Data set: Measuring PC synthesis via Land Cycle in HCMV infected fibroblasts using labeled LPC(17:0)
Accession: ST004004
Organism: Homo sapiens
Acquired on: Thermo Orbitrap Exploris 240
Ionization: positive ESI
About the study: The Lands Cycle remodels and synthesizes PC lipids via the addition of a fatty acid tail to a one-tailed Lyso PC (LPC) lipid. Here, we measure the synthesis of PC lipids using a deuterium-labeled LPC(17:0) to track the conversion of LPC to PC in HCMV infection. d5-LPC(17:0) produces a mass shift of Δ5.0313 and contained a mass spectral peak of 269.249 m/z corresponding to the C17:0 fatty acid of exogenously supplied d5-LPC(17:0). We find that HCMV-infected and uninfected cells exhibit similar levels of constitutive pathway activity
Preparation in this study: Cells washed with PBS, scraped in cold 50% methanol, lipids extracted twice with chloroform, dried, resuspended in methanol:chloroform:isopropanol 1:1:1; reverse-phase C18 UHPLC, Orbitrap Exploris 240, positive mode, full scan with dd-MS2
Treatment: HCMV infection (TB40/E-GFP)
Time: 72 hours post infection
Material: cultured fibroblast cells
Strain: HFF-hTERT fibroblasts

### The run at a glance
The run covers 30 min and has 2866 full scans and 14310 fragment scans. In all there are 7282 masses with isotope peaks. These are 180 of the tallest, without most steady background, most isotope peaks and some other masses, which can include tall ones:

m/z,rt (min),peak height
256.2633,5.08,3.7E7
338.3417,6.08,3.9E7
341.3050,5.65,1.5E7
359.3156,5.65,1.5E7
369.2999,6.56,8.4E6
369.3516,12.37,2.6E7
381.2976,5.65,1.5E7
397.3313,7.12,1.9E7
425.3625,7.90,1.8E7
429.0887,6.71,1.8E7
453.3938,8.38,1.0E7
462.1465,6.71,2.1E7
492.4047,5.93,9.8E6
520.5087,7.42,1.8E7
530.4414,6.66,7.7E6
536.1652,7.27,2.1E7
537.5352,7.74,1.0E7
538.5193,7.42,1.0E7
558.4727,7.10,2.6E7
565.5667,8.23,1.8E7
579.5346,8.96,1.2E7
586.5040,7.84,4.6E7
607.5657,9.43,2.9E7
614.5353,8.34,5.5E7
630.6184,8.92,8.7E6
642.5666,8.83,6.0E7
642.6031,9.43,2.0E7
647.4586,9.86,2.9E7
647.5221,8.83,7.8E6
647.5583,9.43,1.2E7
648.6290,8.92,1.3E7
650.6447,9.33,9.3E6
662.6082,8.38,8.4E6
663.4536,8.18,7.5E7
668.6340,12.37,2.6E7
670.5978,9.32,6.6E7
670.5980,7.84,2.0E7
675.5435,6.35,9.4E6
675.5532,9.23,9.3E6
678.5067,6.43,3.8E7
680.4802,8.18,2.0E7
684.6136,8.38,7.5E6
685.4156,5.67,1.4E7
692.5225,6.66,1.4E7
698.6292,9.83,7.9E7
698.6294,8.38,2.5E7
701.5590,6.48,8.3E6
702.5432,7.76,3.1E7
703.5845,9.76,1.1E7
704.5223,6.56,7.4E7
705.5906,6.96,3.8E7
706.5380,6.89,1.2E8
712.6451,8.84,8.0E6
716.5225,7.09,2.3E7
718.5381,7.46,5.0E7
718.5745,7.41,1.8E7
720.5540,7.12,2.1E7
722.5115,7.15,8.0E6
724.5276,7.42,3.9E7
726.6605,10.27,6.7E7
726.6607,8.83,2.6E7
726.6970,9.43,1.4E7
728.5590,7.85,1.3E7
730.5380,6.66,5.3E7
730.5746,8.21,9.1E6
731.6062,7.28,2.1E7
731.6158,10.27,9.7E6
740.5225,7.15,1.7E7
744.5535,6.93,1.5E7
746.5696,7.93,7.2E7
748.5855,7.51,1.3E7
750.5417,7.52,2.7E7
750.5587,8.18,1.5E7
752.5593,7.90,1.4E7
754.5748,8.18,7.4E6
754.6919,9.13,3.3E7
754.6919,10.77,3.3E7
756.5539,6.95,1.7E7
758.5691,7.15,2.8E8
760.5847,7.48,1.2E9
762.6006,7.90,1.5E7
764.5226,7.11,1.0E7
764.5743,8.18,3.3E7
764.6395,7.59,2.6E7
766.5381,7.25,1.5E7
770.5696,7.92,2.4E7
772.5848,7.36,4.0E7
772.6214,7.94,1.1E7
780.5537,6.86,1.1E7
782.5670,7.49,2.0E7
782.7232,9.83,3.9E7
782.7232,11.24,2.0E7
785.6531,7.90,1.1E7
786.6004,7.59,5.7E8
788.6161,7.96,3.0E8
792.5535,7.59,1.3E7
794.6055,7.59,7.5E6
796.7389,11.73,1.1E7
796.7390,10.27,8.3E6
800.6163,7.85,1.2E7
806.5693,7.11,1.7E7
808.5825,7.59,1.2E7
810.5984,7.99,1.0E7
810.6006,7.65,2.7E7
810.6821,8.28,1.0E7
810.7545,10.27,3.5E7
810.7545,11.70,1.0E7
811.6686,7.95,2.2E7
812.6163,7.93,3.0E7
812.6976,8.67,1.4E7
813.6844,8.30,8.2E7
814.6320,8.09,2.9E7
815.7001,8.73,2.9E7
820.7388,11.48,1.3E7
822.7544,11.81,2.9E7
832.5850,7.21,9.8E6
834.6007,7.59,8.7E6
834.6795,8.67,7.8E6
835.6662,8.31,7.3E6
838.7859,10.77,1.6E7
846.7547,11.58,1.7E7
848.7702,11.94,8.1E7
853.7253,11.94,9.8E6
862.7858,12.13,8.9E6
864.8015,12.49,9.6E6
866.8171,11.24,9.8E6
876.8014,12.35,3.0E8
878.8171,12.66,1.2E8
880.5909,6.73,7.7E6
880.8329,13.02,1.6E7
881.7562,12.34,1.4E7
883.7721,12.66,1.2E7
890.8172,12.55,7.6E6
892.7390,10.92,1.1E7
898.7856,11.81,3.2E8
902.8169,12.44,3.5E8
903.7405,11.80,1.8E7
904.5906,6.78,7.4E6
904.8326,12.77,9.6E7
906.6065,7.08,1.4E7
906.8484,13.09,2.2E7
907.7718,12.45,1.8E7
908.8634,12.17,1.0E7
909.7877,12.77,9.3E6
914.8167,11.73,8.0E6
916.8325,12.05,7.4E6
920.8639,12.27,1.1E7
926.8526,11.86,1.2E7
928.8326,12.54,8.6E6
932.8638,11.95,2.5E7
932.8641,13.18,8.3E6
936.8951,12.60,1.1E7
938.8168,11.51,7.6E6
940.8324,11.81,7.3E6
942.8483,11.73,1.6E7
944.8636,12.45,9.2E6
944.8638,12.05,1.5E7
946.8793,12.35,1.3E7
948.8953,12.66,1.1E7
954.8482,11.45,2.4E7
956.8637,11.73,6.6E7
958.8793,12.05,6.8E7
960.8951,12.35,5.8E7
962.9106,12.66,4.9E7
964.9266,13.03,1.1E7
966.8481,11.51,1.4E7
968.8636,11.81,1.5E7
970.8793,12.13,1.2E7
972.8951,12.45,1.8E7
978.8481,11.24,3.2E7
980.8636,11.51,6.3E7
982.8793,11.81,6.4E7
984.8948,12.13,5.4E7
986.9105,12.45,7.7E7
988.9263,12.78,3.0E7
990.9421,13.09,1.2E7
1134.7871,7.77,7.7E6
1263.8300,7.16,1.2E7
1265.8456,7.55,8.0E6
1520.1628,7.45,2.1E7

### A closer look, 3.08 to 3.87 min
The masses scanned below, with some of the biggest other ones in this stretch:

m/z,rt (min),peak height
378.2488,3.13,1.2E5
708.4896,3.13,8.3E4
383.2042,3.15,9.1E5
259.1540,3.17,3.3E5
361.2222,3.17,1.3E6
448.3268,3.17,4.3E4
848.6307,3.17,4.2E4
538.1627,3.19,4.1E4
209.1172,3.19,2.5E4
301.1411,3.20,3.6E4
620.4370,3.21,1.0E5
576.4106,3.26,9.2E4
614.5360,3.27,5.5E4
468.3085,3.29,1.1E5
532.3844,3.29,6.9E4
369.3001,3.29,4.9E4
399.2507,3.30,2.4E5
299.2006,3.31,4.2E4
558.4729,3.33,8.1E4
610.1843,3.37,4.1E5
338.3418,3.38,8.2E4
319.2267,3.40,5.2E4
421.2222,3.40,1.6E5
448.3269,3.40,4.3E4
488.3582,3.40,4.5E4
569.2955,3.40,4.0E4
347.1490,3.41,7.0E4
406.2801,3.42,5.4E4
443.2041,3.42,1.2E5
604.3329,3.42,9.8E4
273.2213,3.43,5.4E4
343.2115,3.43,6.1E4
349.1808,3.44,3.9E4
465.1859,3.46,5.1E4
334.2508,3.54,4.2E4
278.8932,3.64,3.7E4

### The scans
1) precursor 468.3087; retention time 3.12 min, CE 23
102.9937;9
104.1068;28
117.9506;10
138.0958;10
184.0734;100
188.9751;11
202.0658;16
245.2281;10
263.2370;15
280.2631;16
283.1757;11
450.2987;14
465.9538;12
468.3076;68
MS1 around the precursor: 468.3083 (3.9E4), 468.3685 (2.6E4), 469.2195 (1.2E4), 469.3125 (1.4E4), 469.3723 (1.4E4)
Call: LPC 14:0, C22H46NO7P, [M+H]+; lysophosphatidylcholine by its class-specific fragments.
Annotated peaks: 104.1068: C5H14NO+ | 184.0734: C5H15NO4P+ | 280.2631: C18H34NO+ | 450.2987: C22H45NO6P+ (loss of H2O) | 468.3076: C22H47NO7P+ (precursor)

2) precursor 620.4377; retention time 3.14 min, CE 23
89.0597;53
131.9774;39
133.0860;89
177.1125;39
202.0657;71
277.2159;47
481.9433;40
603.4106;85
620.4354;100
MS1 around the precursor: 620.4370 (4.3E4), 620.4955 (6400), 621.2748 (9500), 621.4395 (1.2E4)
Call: The ion is C32H62NO10+. (p = 1.00). Class: Benzene and substituted derivatives.
Annotated peaks: 89.0597: C4H9O2+ | 133.0860: C6H13O3+ | 177.1125: C8H17O4+ | 202.0657: C15H8N+ | 277.2159: C18H29O2+ | 603.4106: C32H59O10+ (loss of NH3) | 620.4354: C32H62NO10+ (precursor)

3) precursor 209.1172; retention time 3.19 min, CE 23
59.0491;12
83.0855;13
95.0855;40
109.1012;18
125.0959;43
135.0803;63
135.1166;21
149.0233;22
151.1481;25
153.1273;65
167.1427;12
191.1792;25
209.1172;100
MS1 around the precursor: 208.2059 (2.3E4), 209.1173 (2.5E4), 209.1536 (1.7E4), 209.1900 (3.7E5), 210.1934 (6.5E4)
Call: The ion is C12H17O3+. (p = 1.00).
Annotated peaks: 59.0491: C3H7O+ | 83.0855: C6H11+ | 95.0855: C7H11+ | 109.1012: C8H13+ | 125.0959: C8H13O+ (loss of C4H4O2) | 135.0803: C9H11O+ (loss of C3H6O2) | 135.1166: C10H15+ (loss of C2H2O3) | 153.1273: C10H17O+ (loss of C2O2) | 209.1172: C12H17O3+ (precursor)

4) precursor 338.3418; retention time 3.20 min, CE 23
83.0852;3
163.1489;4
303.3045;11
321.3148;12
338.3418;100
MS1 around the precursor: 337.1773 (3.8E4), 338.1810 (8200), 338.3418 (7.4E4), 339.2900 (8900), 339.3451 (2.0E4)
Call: The ion is C22H44NO+. (p = 1.00).
Annotated peaks: 83.0852: C6H11+ | 163.1489: C12H19+ | 303.3045: C22H39+ (loss of H2O + NH3) | 321.3148: C22H41O+ (loss of NH3) | 338.3418: C22H44NO+ (precursor)

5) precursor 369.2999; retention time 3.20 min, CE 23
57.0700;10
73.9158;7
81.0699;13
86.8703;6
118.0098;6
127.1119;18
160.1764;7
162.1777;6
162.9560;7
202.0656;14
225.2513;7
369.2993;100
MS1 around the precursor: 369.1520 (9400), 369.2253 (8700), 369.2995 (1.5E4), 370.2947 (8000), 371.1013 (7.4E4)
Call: Tentative composition C22H41O4+. Possibly formed in the source. The spectrum may be mixed.

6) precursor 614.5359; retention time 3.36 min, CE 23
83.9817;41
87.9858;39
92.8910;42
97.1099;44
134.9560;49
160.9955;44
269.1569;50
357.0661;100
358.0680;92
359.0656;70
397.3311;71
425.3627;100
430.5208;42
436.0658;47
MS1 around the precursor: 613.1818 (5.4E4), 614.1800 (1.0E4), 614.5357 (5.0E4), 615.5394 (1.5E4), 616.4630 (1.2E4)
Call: Tentative composition C36H72NO6+.

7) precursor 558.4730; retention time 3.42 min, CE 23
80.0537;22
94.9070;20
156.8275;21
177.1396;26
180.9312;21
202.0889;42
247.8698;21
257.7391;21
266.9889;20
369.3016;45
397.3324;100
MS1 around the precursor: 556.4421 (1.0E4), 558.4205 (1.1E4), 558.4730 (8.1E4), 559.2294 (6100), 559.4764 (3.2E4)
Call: Tentative composition C32H64NO6+. Some main peaks are unassigned, so the spectrum may be mixed.

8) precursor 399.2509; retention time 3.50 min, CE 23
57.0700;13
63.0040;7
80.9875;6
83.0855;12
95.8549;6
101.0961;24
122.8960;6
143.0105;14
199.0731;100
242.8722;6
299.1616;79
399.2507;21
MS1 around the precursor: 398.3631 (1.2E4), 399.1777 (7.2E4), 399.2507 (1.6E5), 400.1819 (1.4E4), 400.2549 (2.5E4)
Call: [M+H]+ of Tri(butoxyethyl)phosphate (C18H39O7P); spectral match. CCCCOCCOP(=O)(OCCOCCCC)OCCOCCCC. (Organic acids and derivatives / Organic phosphoric acids and derivatives).
Annotated peaks: 57.0700: C4H9+ from *CCCC | 83.0855: C6H11+ | 101.0961: C6H13O+ from *CCOCCCC | 143.0105: C2H8O5P+ | 199.0731: C6H16O5P+ | 299.1616: C12H28O6P+ from *OP(=O)(OCCOCCCC)OCCOCCCC | 399.2507: C18H40O7P+ (precursor)

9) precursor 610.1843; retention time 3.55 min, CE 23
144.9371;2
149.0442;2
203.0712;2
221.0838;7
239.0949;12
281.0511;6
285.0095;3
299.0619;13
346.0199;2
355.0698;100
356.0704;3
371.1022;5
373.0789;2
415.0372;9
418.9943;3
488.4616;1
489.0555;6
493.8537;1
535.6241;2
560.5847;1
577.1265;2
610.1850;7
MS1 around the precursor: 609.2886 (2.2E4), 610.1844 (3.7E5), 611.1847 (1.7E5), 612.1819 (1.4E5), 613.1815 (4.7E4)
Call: Likely siloxane background ion. (p = 0.95)

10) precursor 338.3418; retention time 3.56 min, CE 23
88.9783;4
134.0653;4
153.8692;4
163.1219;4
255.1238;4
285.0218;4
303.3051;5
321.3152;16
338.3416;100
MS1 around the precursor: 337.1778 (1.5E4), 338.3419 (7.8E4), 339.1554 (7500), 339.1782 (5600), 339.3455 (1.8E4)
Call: The ion is C22H44NO+.

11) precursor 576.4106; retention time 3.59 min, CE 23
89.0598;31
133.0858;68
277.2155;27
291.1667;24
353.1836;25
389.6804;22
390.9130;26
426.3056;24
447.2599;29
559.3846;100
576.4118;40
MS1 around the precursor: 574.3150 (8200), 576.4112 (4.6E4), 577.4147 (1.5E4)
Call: The ion is C30H58NO9+. (p = 0.99). Class: Benzene and substituted derivatives.
Annotated peaks: 89.0598: C4H9O2+ | 133.0858: C6H13O3+ | 277.2155: C18H29O2+ | 426.3056: C20H44NO8+ | 447.2599: C22H39O9+ | 559.3846: C30H55O9+ (loss of NH3) | 576.4118: C30H58NO9+ (precursor)

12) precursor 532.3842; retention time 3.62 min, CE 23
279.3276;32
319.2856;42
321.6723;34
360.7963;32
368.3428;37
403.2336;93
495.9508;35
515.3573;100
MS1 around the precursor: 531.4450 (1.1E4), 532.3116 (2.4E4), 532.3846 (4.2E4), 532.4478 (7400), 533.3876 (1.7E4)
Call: Tentatively CC(C)(C)CC(C)(C)c1ccc(OCCOCCOCCOCCOCCOCCOCCO)cc1 (C28H50O8, [M+NH4]+). (p = 0.68). Class: Benzene and substituted derivatives. This scan alone may not settle the call.
Annotated peaks: 368.3428: C27H44+• | 403.2336: C20H35O8+ | 515.3573: C28H51O8+ (loss of NH3)
Possible structures for C28H50O8 [M+NH4]+ (probability): 0.68 CC(C)(C)CC(C)(C)c1ccc(OCCOCCOCCOCCOCCOCCOCCO)cc1 | 0.03 CCCCCC(C)(C)c1ccc(OCCOCCOCCOCCOCCOCCOCCO)cc1 | 0.29 not listed

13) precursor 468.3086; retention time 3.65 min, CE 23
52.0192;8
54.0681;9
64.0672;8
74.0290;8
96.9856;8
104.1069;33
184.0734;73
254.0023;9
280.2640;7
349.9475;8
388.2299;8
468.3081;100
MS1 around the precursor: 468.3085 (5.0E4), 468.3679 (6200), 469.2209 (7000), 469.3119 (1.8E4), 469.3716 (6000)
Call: Fragments are those of a lysophosphatidylcholine. Mass fits LPC 14:0, C22H46NO7P, as [M+H]+.
Annotated peaks: 104.1069: C5H14NO+ | 184.0734: C5H15NO4P+ | 280.2640: C18H34NO+ | 468.3081: C22H47NO7P+ (precursor)

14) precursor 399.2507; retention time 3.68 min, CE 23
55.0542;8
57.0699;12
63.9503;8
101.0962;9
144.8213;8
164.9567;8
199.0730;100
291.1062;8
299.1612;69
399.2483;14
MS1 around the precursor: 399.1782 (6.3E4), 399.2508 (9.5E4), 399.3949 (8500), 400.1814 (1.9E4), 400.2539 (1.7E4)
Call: [M+H]+ of Tri(butoxyethyl)phosphate (C18H39O7P); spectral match. CCCCOCCOP(=O)(OCCOCCCC)OCCOCCCC. Belongs to Organic acids and derivatives / Organic phosphoric acids and derivatives.
Annotated peaks: 55.0542: C4H7+ | 57.0699: C4H9+ from *CCCC | 101.0962: C6H13O+ from *CCOCCCC | 199.0730: C6H16O5P+ | 299.1612: C12H28O6P+ from *OP(=O)(OCCOCCCC)OCCOCCCC | 399.2483: C18H40O7P+ (precursor)

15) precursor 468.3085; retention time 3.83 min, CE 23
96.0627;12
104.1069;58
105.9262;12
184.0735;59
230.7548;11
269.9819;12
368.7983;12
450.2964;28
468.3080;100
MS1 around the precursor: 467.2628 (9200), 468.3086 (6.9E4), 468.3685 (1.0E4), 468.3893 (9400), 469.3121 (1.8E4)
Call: lysophosphatidylcholine; LPC 14:0; C22H46NO7P; [M+H]+.
Annotated peaks: 104.1069: C5H14NO+ | 184.0735: C5H15NO4P+ | 450.2964: C22H45NO6P+ (loss of H2O) | 468.3080: C22H47NO7P+ (precursor)

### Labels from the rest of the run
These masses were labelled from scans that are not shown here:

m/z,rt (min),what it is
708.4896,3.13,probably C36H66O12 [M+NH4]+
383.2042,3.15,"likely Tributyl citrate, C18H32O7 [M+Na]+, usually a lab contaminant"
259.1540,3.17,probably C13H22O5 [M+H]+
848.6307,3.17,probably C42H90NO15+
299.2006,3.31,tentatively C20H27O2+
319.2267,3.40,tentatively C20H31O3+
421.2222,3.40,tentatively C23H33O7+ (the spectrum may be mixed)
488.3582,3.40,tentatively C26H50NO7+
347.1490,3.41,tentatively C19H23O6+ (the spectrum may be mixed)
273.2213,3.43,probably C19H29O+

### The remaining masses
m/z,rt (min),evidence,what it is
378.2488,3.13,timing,"probably [M+NH4]+ of the molecule that gives 383.2042 (likely Tributyl citrate), usually a lab contaminant"
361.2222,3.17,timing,"probably [M+H]+ of the molecule that gives 383.2042 (likely Tributyl citrate), usually a lab contaminant"
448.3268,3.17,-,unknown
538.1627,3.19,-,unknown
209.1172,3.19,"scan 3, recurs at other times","C12H17O3+ (perhaps background, or a peak's tail)"
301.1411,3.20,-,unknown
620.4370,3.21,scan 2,C32H62NO10+
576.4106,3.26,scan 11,C30H58NO9+
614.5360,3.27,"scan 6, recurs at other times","tentatively C36H72NO6+ (perhaps background, or a peak's tail)"
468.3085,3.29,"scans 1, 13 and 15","LPC 14:0, C22H46NO7P [M+H]+"
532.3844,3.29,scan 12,"tentatively CC(C)(C)CC(C)(C)c1ccc(OCCOCCOCCOCCOCCOCCOCCO)cc1, C28H50O8 [M+NH4]+, usually a lab contaminant"
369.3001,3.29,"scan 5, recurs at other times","tentatively C22H41O4+ (the spectrum may be mixed) (perhaps background, or a peak's tail)"
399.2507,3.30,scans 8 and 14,"putatively Tri(butoxyethyl)phosphate, C18H39O7P [M+H]+, usually a lab contaminant"
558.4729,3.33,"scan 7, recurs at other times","tentatively C32H64NO6+ (the spectrum may be mixed) (perhaps background, or a peak's tail)"
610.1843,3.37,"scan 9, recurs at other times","probably a siloxane background ion (perhaps background, or a peak's tail)"
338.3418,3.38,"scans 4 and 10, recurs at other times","C22H44NO+ (perhaps background, or a peak's tail)"
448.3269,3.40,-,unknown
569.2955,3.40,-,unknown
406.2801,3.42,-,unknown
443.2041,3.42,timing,probably [M+Na]+ of the molecule that gives 421.2222 (tentatively C23H32O7)
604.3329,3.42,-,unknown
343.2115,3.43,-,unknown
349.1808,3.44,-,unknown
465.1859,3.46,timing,probably [M+2Na-H]+ of the molecule that gives 421.2222 (tentatively C23H32O7)
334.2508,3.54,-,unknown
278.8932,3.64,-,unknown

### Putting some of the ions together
- At 3.15 min, 3 masses probably come from one molecule, likely Tributyl citrate (C18H32O7), usually a lab contaminant: 383.2042 [M+Na]+, 361.2222 [M+H]+ and 378.2488 [M+NH4]+.
- At 3.40 min, 3 masses probably come from one molecule, C23H32O7: 421.2222 [M+H]+, 443.2041 [M+Na]+ and 465.1859 [M+2Na-H]+.